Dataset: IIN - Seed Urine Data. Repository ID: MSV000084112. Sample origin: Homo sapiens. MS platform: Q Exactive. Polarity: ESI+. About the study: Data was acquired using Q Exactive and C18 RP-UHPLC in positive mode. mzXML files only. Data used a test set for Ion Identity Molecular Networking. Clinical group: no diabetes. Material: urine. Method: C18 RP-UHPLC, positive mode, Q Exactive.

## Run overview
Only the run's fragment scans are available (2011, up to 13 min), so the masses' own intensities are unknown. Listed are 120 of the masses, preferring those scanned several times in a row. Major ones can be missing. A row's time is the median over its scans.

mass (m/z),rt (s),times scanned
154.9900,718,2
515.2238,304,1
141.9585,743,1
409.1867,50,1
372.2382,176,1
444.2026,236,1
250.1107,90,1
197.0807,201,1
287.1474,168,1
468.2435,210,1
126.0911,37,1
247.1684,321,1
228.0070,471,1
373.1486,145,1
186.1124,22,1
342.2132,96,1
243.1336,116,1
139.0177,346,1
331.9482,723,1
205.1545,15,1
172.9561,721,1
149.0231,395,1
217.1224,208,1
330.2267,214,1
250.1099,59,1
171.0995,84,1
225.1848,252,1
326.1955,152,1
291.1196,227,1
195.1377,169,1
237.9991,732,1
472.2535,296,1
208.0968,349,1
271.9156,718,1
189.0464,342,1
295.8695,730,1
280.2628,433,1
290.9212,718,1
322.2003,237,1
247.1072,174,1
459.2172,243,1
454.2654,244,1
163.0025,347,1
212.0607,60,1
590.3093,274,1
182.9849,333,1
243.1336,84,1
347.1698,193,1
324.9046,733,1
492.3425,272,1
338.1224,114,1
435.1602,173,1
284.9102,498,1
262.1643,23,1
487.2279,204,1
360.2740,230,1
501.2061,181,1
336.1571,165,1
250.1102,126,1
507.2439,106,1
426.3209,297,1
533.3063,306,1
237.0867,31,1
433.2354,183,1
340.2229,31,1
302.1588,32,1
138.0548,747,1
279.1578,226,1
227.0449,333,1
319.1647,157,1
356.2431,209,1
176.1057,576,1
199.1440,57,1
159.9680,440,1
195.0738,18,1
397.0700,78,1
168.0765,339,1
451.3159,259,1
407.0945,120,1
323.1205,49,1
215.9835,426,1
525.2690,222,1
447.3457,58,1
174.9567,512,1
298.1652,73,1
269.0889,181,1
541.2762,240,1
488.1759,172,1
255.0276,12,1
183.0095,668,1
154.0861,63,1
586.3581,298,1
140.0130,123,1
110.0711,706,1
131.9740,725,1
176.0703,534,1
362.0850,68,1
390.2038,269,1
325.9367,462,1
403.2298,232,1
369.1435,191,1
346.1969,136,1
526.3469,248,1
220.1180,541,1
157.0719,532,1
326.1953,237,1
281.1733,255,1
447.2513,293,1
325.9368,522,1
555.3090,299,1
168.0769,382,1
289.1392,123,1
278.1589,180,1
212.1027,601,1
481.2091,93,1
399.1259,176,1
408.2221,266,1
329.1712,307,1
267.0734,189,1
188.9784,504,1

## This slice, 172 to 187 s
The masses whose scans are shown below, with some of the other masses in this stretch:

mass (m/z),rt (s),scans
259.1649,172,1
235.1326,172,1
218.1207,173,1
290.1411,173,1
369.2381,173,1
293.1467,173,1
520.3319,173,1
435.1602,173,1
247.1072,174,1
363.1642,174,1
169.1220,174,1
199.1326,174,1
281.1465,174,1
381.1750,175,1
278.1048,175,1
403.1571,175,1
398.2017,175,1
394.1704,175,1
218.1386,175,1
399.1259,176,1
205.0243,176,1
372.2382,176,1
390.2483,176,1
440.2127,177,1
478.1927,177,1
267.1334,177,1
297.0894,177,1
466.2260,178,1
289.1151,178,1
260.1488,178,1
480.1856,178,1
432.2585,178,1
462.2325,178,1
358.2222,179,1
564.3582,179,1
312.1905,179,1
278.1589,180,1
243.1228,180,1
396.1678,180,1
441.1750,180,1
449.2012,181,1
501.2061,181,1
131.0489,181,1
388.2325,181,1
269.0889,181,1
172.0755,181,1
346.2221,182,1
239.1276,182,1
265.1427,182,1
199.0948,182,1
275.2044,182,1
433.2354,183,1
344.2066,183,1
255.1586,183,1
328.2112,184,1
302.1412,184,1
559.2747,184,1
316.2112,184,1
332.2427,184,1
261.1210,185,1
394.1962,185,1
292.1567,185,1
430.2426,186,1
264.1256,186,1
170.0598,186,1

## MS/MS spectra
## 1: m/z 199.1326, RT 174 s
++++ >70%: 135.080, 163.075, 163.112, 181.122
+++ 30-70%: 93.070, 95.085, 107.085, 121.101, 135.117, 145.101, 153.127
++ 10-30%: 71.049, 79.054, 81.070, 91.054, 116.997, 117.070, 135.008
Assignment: Ion C11H19O3+, likely [M+H]+ of C11H18O3; structure open.
Peak formulas, by exact mass: 181.122 C11H17O2+ (loss of H2O); 163.112 C11H15O+ (loss of 2 H2O); 153.127 C10H17O+ (loss of CH2O2); 145.101 C11H13+ (loss of 3 H2O); 135.117 C10H15+ (loss of CH2O2 + H2O); 135.080 C9H11O+; 121.101 C9H13+ (loss of C2H6O3); 117.070 C9H9+; 107.085 C8H11+ (loss of C3H8O3); 95.085 C7H11+ (loss of C4H8O3); 93.070 C7H9+ (loss of C4H10O3); 91.054 C7H7+; 81.070 C6H9+ (loss of C5H10O3); 79.054 C6H7+ (loss of C5H12O3); 71.049 C4H7O+ (loss of C7H12O2)

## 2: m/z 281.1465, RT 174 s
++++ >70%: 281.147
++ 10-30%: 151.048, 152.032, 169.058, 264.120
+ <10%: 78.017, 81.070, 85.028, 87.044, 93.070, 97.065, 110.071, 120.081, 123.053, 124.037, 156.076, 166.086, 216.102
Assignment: [M+Na]+ of C12H22N2O4; probably Gln-C7:0, CCCCCCC(=O)NC(CCC(N)=O)C(=O)O or a near isomer. Likely class: Carboxylic acids and derivatives.
Peak formulas, by exact mass: 281.147 C12H22N2NaO4+ precursor; 264.120 C12H19NNaO4+ (loss of NH3); 169.058 C5H10N2NaO3+ (loss of C7H12O); 166.086 C9H12NO2+; 152.032 C5H7NNaO3+ (loss of C7H15NO); 151.048 C5H8N2NaO2+ (loss of C7H14O2); 124.037 C4H7NNaO2+ (loss of C8H15NO2); 123.053 C4H8N2NaO+ (loss of C8H14O3); 120.081 C8H10N+; 97.065 C6H9O+ (loss of C6H13N2NaO3); 93.070 C7H9+ (loss of C5H13N2NaO4); 87.044 C4H7O2+ (loss of C8H15N2NaO2); 85.028 C4H5O2+ (loss of C8H17N2NaO2); 81.070 C6H9+

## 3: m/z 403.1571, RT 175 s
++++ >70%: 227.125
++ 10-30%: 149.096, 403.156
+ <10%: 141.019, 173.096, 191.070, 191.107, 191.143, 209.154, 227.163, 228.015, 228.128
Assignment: Tentative composition C16H28NaO10+.
Peak formulas, by exact mass: 403.156 C16H28NaO10+ precursor; 227.163 C13H23O3+ (loss of C3H5NaO7); 227.125 C10H20NaO4+ (loss of C6H8O6); 209.154 C13H21O2+ (loss of C3H7NaO8); 191.143 C13H19O+; 191.070 C11H11O3+; 149.096 C10H13O+

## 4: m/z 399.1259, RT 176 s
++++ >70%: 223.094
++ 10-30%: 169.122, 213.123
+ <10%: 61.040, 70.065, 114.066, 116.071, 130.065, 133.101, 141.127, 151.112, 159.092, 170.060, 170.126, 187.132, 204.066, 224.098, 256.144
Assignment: Ion C16H24NaO10+, likely [M+Na]+ of C16H24O10; structure open.
Peak formulas, by exact mass: 223.094 C10H16NaO4+ (loss of C6H8O6); 187.132 C10H19O3+; 169.122 C10H17O2+; 141.127 C9H17O+; 133.101 C10H13+

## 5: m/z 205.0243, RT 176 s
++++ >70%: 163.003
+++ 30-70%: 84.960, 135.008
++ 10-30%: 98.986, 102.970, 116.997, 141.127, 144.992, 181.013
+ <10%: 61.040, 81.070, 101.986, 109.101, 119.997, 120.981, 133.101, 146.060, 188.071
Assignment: Reads as calcium adduct ion (CaC3H9N4O4+).

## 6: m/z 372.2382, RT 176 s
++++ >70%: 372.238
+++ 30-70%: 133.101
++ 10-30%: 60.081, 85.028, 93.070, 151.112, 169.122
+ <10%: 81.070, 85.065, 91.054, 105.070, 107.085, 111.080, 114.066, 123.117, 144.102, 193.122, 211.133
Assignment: Tentative composition C19H34NO6+. A better scan would help confirm this.
Peak formulas, by exact mass: 372.238 C19H34NO6+ precursor; 211.133 C12H19O3+ (loss of C7H15NO3); 193.122 C12H17O2+ (loss of C7H17NO4); 169.122 C10H17O2+; 151.112 C10H15O+; 144.102 C7H14NO2+; 133.101 C10H13+; 123.117 C9H15+; 111.080 C7H11O+; 107.085 C8H11+; 105.070 C8H9+; 93.070 C7H9+; 91.054 C7H7+; 85.065 C5H9O+; 85.028 C4H5O2+; 81.070 C6H9+; 60.081 C3H10N+

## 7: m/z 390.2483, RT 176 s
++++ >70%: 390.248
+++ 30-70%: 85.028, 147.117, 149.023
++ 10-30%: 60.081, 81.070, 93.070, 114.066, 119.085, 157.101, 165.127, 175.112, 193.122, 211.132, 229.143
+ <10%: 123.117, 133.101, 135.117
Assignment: Ion C19H36NO7+, likely [M+H]+ of C19H35NO7; structure open.
Peak formulas, by exact mass: 390.248 C19H36NO7+ precursor; 229.143 C12H21O4+ (loss of C7H15NO3); 211.132 C12H19O3+ (loss of C7H17NO4); 193.122 C12H17O2+; 175.112 C12H15O+; 165.127 C11H17O+; 157.101 C12H13+; 149.023 C8H5O3+; 147.117 C11H15+; 135.117 C10H15+; 133.101 C10H13+; 123.117 C9H15+; 119.085 C9H11+; 93.070 C7H9+; 85.028 C4H5O2+; 81.070 C6H9+; 60.081 C3H10N+

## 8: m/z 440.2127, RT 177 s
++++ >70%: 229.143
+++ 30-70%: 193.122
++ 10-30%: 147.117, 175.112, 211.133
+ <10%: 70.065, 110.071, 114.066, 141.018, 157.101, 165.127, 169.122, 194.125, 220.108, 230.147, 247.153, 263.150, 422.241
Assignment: Tentative composition C18H34NO11+. A better scan would help confirm this.
Peak formulas, by exact mass: 263.150 C12H23O6+ (loss of C6H11NO5); 229.143 C12H21O4+; 211.133 C12H19O3+; 193.122 C12H17O2+; 175.112 C12H15O+; 165.127 C11H17O+; 157.101 C12H13+; 147.117 C11H15+

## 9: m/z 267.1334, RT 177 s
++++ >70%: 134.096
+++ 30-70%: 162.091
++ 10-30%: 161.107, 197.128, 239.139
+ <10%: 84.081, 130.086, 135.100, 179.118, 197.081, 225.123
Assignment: Ion formula C13H19N2O4+; adduct and structure open. Likely class: Carboxylic acids and derivatives.
Peak formulas, by exact mass: 239.139 C12H19N2O3+ (loss of CO); 225.123 C11H17N2O3+ (loss of C2H2O); 197.128 C10H17N2O2+ (loss of C3H2O2); 197.081 C10H13O4+ (loss of C3H6N2); 162.091 C10H12NO+ (loss of C3H7NO3); 161.107 C10H13N2+ (loss of C3H6O4); 134.096 C9H12N+ (loss of C4H7NO4)

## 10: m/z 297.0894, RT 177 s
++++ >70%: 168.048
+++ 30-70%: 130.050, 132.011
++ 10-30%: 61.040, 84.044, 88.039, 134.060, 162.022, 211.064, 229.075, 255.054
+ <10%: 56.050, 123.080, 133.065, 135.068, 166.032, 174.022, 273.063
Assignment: Losses from the precursor: C5H7NO3 to 168.048. By mass alone: 130.050 C5H8NO3+, 88.039 C3H6NO2+, 84.044 C4H6NO+. Candidate ion formulas, none certain: C13H17N2O4S+ 0.23. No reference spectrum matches.

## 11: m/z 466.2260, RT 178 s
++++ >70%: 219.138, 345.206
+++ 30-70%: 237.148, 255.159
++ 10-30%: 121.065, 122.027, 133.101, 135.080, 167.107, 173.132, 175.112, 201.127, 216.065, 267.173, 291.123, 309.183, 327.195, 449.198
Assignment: Ion C24H36NO6S+, likely [M+H]+ of C24H35NO6S; structure open. Likely class: Steroids and steroid derivatives. A better scan would help confirm this.
Peak formulas, by exact mass: 449.198 C24H33O6S+ (loss of NH3); 345.206 C21H29O4+ (loss of C3H7NO2S); 327.195 C21H27O3+ (loss of C3H9NO3S); 309.183 C21H25O2+; 291.123 C16H19O5+ (loss of C8H17NOS); 267.173 C19H23O+ (loss of C5H13NO5S); 255.159 C14H23O4+; 237.148 C14H21O3+; 219.138 C14H19O2+; 216.065 C12H10NO3+; 201.127 C14H17O+; 175.112 C12H15O+; 173.132 C13H17+; 167.107 C10H15O2+; 135.080 C9H11O+; 133.101 C10H13+; 122.027 C3H8NO2S+; 121.065 C8H9O+

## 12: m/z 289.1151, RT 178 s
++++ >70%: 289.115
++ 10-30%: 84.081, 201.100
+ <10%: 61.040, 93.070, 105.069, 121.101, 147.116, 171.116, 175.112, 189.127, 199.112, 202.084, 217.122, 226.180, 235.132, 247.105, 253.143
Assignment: Ion C13H18N2NaO4+, likely [M+Na]+ of C13H18N2O4; structure open. Likely class: Carboxylic acids and derivatives.
Peak formulas, by exact mass: 289.115 C13H18N2NaO4+ precursor; 247.105 C11H16N2NaO3+ (loss of C2H2O); 202.084 C10H13NNaO2+ (loss of C3H5NO2); 201.100 C10H14N2NaO+ (loss of C3H4O3); 175.112 C12H15O+ (loss of CH3N2NaO3); 147.116 C11H15+ (loss of C2H3N2NaO4); 121.101 C9H13+ (loss of C4H5N2NaO4); 105.069 C8H9+ (loss of C5H9N2NaO4); 93.070 C7H9+ (loss of C6H9N2NaO4); 84.081 C5H10N+

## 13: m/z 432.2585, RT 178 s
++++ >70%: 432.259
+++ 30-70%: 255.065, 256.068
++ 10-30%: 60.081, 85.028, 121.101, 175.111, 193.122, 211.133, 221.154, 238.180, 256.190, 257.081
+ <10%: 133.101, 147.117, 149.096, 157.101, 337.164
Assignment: Tentative composition C21H38NO8+. A better scan would help confirm this.
Peak formulas, by exact mass: 432.259 C21H38NO8+ precursor; 337.164 C18H25O6+; 256.190 C14H26NO3+ (loss of C7H12O5); 238.180 C14H24NO2+ (loss of C7H14O6); 221.154 C14H21O2+; 211.133 C12H19O3+; 193.122 C12H17O2+; 175.111 C12H15O+; 157.101 C12H13+; 149.096 C10H13O+; 147.117 C11H15+; 133.101 C10H13+; 121.101 C9H13+; 85.028 C4H5O2+; 60.081 C3H10N+

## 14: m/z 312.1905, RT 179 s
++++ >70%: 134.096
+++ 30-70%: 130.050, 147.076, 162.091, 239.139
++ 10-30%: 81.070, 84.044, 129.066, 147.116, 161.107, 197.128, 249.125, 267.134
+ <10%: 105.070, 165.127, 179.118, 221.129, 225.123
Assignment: Losses from the precursor: C2H7N to 267.134. By mass alone: 161.107 C10H13N2+, 147.116 C11H15+, 147.076 C5H11N2O3+, 134.096 C9H12N+, 130.050 C5H8NO3+, 129.066 C5H9N2O2+, 105.070 C8H9+, 84.044 C4H6NO+, 81.070 C6H9+. No confident formula. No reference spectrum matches.

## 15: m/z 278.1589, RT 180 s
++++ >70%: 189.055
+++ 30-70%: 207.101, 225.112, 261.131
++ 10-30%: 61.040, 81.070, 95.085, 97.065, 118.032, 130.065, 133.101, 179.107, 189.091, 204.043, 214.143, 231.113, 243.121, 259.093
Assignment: Ion formula C12H24NO6+; adduct and structure open.
Peak formulas, by exact mass: 225.112 C12H17O4+ (loss of 2 H2O + NH3); 214.143 C11H20NO3+ (loss of CH2O2 + H2O); 207.101 C12H15O3+; 189.091 C12H13O2+; 179.107 C11H15O2+; 133.101 C10H13+; 97.065 C6H9O+ (loss of C6H15NO5); 95.085 C7H11+ (loss of C5H13NO6); 81.070 C6H9+ (loss of C6H15NO6)

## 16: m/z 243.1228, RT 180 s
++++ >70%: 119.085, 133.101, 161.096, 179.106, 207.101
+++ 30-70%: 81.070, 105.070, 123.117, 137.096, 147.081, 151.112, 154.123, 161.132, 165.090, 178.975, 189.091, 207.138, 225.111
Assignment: Losses from the precursor: 2 H2O to 207.101, 3 H2O to 189.091, CH2O2 + H2O to 179.106, C6H10O5 to 81.070. By mass alone: 151.112 C10H15O+, 137.096 C9H13O+, 133.101 C10H13+, 123.117 C9H15+, 119.085 C9H11+, 105.070 C8H9+, 81.070 C6H9+. No confident formula. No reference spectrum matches.

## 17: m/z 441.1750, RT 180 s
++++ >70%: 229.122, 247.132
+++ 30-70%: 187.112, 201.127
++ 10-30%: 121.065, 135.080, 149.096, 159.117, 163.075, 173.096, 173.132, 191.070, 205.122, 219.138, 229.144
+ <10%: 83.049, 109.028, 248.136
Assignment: Ion C21H29O10+, likely [M+H]+ of C21H28O10; structure open.
Peak formulas, by exact mass: 247.132 C15H19O3+ (loss of C6H10O7); 229.144 C12H21O4+; 229.122 C15H17O2+; 219.138 C14H19O2+; 205.122 C13H17O2+; 201.127 C14H17O+; 191.070 C11H11O3+; 187.112 C13H15O+; 173.132 C13H17+; 173.096 C12H13O+; 163.075 C10H11O2+; 159.117 C12H15+; 149.096 C10H13O+; 135.080 C9H11O+; 121.065 C8H9O+; 109.028 C6H5O2+; 83.049 C5H7O+

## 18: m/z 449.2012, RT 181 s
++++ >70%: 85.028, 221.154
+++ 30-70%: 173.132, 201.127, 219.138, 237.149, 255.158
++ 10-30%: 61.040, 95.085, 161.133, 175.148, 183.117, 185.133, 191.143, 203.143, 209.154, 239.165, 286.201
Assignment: Comes out with scan 11, and the two masses fit one molecule, C24H35NO6S, as [M+H]+ there and [M+H-NH3]+ here. Going by this scan only: Ion formula C20H33O11+; adduct and structure open.
Peak formulas, by exact mass: 255.158 C14H23O4+ (loss of C6H10O7); 239.165 C14H23O3+; 237.149 C14H21O3+; 221.154 C14H21O2+; 219.138 C14H19O2+; 209.154 C13H21O2+; 203.143 C14H19O+; 201.127 C14H17O+; 191.143 C13H19O+; 185.133 C14H17+; 183.117 C14H15+; 175.148 C13H19+; 173.132 C13H17+; 161.133 C12H17+; 95.085 C7H11+; 85.028 C4H5O2+

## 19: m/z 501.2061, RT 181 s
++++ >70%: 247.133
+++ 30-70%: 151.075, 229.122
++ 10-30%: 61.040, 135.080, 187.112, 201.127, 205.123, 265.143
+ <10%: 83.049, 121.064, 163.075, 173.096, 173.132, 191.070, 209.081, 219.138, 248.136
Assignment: By mass alone: 173.132 C13H17+, 135.080 C9H11O+, 83.049 C5H7O+. Candidate ion formulas, none certain: C22H33N2O11+ 0.28. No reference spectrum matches.

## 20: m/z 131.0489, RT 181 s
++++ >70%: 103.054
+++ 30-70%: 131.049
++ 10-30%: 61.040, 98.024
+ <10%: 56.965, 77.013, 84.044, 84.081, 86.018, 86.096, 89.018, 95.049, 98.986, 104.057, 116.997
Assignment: Ion formula C9H7O+; adduct and structure open.
Peak formulas, by exact mass: 131.049 C9H7O+ precursor; 103.054 C8H7+ (loss of CO)
Ranked candidates: Indenone, O=C1C=Cc2ccccc21 as [M+H]+ 5%; Cinnamic acid, O=C(O)C=Cc1ccccc1 as [M+H-H2O]+ 5%; something else 90%

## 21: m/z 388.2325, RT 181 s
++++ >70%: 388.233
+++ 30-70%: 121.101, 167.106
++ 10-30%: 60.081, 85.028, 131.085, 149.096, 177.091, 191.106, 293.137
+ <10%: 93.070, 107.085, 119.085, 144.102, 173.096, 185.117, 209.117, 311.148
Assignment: Tentatively the lipid CAR 12:2;O3 (C19H33NO7, [M+H]+).
Peak formulas, by exact mass: 388.233 C19H34NO7+ precursor; 311.148 C16H23O6+; 293.137 C16H21O5+; 209.117 C12H17O3+ (loss of C7H17NO4); 191.106 C12H15O2+; 185.117 C10H17O3+; 177.091 C11H13O2+; 173.096 C12H13O+; 167.106 C10H15O2+; 149.096 C10H13O+; 144.102 C7H14NO2+; 131.085 C10H11+; 121.101 C9H13+; 119.085 C9H11+; 107.085 C8H11+; 93.070 C7H9+; 85.028 C4H5O2+; 60.081 C3H10N+

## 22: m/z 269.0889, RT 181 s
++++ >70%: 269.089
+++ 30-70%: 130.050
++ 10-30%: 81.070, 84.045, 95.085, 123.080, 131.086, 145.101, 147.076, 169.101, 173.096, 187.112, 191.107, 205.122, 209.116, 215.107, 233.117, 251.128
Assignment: Tentative composition C13H14N2NaO3+. This ion alone may not settle the call.
Peak formulas, by exact mass: 269.089 C13H14N2NaO3+ precursor; 173.096 C12H13O+ (loss of CHN2NaO2); 147.076 C5H11N2O3+ (loss of C8H3Na); 145.101 C11H13+ (loss of C2HN2NaO3); 131.086 C10H11+ (loss of C3H3N2NaO3); 130.050 C5H8NO3+ (loss of C8H6NNa); 123.080 C8H11O+ (loss of C5H3N2NaO2); 95.085 C7H11+ (loss of C6H3N2NaO3); 84.045 C4H6NO+ (loss of C9H8NNaO2); 81.070 C6H9+ (loss of C7H5N2NaO3)

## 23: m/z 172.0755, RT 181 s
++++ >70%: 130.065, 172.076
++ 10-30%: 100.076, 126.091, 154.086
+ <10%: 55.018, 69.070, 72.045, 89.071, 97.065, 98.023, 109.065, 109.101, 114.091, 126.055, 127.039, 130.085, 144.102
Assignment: Ion formula C11H10NO+; adduct and structure open.
Peak formulas, by exact mass: 172.076 C11H10NO+ precursor; 130.065 C9H8N+ (loss of C2H2O); 72.045 C3H6NO+ (loss of C8H4); 55.018 C3H3O+ (loss of C8H7N)

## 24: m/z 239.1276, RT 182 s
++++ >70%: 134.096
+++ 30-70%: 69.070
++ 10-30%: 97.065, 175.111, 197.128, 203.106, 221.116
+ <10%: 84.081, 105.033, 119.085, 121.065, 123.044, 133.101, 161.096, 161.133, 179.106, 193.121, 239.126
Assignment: Ion C13H19O4+, likely [M+H]+ of C13H18O4; structure open. Much of the strong signal is not assigned to this ion.

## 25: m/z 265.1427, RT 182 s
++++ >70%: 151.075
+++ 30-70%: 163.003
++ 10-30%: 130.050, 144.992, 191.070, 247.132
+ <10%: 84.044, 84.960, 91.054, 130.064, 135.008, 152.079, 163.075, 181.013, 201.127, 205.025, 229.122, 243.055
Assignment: Tentatively Gamma-CEHC, Cc1c(O)cc2c(c1C)OC(C)(CCC(=O)O)CC2 or a related isomer (C15H20O4, [M+H]+).
Peak formulas, by exact mass: 247.132 C15H19O3+ (loss of H2O); 229.122 C15H17O2+ (loss of 2 H2O); 201.127 C14H17O+ (loss of CH2O2 + H2O); 191.070 C11H11O3+ (loss of C4H10O); 151.075 C9H11O2+ (loss of C6H10O2)
Ranked candidates for C15H20O4 [M+H]+: Gamma-CEHC, Cc1c(O)cc2c(c1C)OC(C)(CCC(=O)O)CC2 29%; Cc1cc(O)c(C)c2c1OC(C)(CCC(=O)O)CC2 12%; something else 59%

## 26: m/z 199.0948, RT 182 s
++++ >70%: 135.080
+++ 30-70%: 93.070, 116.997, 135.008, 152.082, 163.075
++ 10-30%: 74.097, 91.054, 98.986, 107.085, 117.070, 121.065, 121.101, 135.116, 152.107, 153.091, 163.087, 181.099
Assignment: Losses from the precursor: 2 H2O to 163.075, CH2O2 to 153.091. By mass alone: 152.082 C7H10N3O+, 135.080 C9H11O+, 121.101 C9H13+, 121.065 C8H9O+, 107.085 C8H11+, 93.070 C7H9+, 91.054 C7H7+. No confident formula. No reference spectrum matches.

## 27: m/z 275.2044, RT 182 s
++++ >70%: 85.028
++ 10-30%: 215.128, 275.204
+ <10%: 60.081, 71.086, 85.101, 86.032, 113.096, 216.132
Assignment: By mass alone: 113.096 C7H13O+, 85.101 C6H13+, 60.081 C3H10N+. No confident formula. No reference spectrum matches.

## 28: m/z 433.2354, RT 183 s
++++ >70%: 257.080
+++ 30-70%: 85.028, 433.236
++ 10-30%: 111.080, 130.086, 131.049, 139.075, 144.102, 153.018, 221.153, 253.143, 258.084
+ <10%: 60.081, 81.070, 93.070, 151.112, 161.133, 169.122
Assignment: Ion C20H37N2O6S+, likely [M+H]+ of C20H36N2O6S; structure open. A better scan would help confirm this.
Peak formulas, by exact mass: 433.236 C20H37N2O6S+ precursor; 257.080 C7H17N2O6S+ (loss of C13H20); 253.143 C14H21O4+ (loss of C6H16N2O2S); 221.153 C14H21O2+; 169.122 C10H17O2+; 161.133 C12H17+; 153.018 C7H5O4+; 151.112 C10H15O+; 144.102 C7H14NO2+; 139.075 C8H11O2+; 131.049 C9H7O+; 130.086 C6H12NO2+; 111.080 C7H11O+; 93.070 C7H9+; 85.028 C4H5O2+; 81.070 C6H9+; 60.081 C3H10N+
Ranked candidates for C20H36N2O6S [M+H]+: CCCCCC=CC(CC(=O)OC(CC(=O)[O-])C[N+](C)(C)C)SCC(N)C(=O)O (in silico) 12%; CCCCCC=CC(CC(=O)OC(CCC(=O)[O-])[N+](C)(C)C)SCC(N)C(=O)O (in silico) 3%; something else 85%

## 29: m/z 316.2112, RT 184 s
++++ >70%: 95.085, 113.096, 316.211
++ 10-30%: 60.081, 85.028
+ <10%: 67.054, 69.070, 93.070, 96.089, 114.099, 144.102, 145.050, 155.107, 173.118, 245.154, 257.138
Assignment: Ion C16H30NO5+, likely [M+H]+ of C16H29NO5; structure open.
Peak formulas, by exact mass: 316.211 C16H30NO5+ precursor; 257.138 C13H21O5+ (loss of C3H9N); 173.118 C9H17O3+ (loss of C7H13NO2); 145.050 C6H9O4+ (loss of C10H21NO); 144.102 C7H14NO2+ (loss of C9H16O3); 113.096 C7H13O+; 95.085 C7H11+; 85.028 C4H5O2+; 69.070 C5H9+; 60.081 C3H10N+

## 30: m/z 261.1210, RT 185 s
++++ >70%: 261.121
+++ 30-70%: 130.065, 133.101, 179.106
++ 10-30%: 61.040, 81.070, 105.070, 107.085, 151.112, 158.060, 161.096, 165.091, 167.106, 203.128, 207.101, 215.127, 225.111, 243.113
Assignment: Ion C12H18N2NaO3+, likely [M+Na]+ of C12H18N2O3; structure open. This ion alone may not settle the call.
Peak formulas, by exact mass: 261.121 C12H18N2NaO3+ precursor; 207.101 C12H15O3+ (loss of H3N2Na); 179.106 C11H15O2+ (loss of CH3N2NaO); 167.106 C10H15O2+ (loss of C2H3N2NaO); 165.091 C10H13O2+ (loss of C2H5N2NaO); 161.096 C11H13O+ (loss of CH5N2NaO2); 158.060 C10H8NO+; 151.112 C10H15O+ (loss of C2H3N2NaO2); 133.101 C10H13+ (loss of C2H5N2NaO3); 130.065 C9H8N+; 107.085 C8H11+ (loss of C4H7N2NaO3); 105.070 C8H9+ (loss of C4H9N2NaO3); 81.070 C6H9+ (loss of C6H9N2NaO3)

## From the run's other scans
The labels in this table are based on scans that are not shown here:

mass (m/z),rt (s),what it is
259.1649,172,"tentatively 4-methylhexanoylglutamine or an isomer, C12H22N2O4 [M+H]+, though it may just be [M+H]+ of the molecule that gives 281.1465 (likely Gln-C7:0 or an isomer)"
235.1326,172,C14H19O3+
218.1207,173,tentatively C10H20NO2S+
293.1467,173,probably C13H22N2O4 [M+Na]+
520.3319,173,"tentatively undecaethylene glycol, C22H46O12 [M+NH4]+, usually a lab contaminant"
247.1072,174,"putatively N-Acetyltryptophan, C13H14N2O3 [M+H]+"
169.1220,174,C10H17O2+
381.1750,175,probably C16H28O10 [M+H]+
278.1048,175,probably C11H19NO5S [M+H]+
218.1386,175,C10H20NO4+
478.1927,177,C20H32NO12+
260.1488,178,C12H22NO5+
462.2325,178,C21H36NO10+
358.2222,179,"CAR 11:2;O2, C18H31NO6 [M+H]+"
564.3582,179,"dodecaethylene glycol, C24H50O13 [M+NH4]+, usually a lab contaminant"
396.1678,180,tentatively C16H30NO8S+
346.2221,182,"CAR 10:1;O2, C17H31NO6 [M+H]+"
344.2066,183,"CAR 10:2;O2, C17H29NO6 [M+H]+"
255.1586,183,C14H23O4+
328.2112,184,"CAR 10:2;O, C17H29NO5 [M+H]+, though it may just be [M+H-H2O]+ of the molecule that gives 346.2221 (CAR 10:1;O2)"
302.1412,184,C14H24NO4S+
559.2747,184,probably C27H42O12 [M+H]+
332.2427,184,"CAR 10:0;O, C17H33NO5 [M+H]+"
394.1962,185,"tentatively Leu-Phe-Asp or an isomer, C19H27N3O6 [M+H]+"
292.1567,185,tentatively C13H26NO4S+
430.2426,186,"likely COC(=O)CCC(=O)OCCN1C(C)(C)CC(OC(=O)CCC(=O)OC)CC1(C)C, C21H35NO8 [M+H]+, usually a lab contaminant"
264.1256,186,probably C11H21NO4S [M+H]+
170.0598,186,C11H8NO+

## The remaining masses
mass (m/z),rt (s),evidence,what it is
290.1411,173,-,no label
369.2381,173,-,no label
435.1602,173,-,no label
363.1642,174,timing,probably [M+H-H2O]+ of the molecule that gives 381.1750 (C16H28O10)
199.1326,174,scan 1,probably C11H18O3 [M+H]+
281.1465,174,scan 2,"likely Gln-C7:0 or an isomer, C12H22N2O4 [M+Na]+"
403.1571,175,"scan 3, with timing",probably [M+Na]+ of the molecule that gives 381.1750 (C16H28O10)
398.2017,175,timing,probably [M+NH4]+ of the molecule that gives 381.1750 (C16H28O10)
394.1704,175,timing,probably [M+NH4]+ of the molecule that gives 399.1259 (C16H24O10)
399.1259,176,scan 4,probably C16H24O10 [M+Na]+
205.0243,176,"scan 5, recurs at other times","probably a calcium adduct ion (perhaps background, or a peak's tail)"
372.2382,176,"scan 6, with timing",probably [M+H-H2O]+ of the molecule that gives 390.2483 (C19H35NO7)
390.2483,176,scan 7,probably C19H35NO7 [M+H]+
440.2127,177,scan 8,tentatively C18H34NO11+
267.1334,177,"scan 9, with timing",probably [M+H]+ of the molecule that gives 289.1151 (C13H18N2O4)
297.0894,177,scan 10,no label
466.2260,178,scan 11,probably C24H35NO6S [M+H]+
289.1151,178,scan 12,probably C13H18N2O4 [M+Na]+
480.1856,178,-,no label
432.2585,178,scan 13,tentatively C21H38NO8+
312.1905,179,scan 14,no label
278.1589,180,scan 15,C12H24NO6+
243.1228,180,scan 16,no label
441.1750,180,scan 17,probably C21H28O10 [M+H]+
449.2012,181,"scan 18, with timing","C20H33O11+, though it may just be [M+H-NH3]+ of the molecule that gives 466.2260 (C24H35NO6S)"
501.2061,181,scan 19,no label
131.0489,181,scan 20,C9H7O+
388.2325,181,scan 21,"tentatively CAR 12:2;O3, C19H33NO7 [M+H]+"
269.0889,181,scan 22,tentatively C13H14N2NaO3+
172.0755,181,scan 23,C11H10NO+
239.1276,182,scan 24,probably C13H18O4 [M+H]+ (the spectrum may be mixed)
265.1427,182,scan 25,"tentatively Gamma-CEHC or an isomer, C15H20O4 [M+H]+"
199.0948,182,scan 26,no label
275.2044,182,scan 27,no label
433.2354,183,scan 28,probably C20H36N2O6S [M+H]+
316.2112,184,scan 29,probably C16H29NO5 [M+H]+
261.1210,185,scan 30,probably C12H18N2O3 [M+Na]+

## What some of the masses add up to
- At 175 s, 4 masses probably come from one molecule, C16H28O10: 381.1750 [M+H]+, 403.1571 [M+Na]+, 398.2017 [M+NH4]+ and 363.1642 [M+H-H2O]+.
- At 176 s, 2 masses probably come from one molecule, C16H24O10: 399.1259 [M+Na]+ and 394.1704 [M+NH4]+.
- At 176 s, 2 masses probably come from one molecule, C19H35NO7: 390.2483 [M+H]+ and 372.2382 [M+H-H2O]+.
- At 178 s, 2 masses probably come from one molecule, C13H18N2O4: 289.1151 [M+Na]+ and 267.1334 [M+H]+.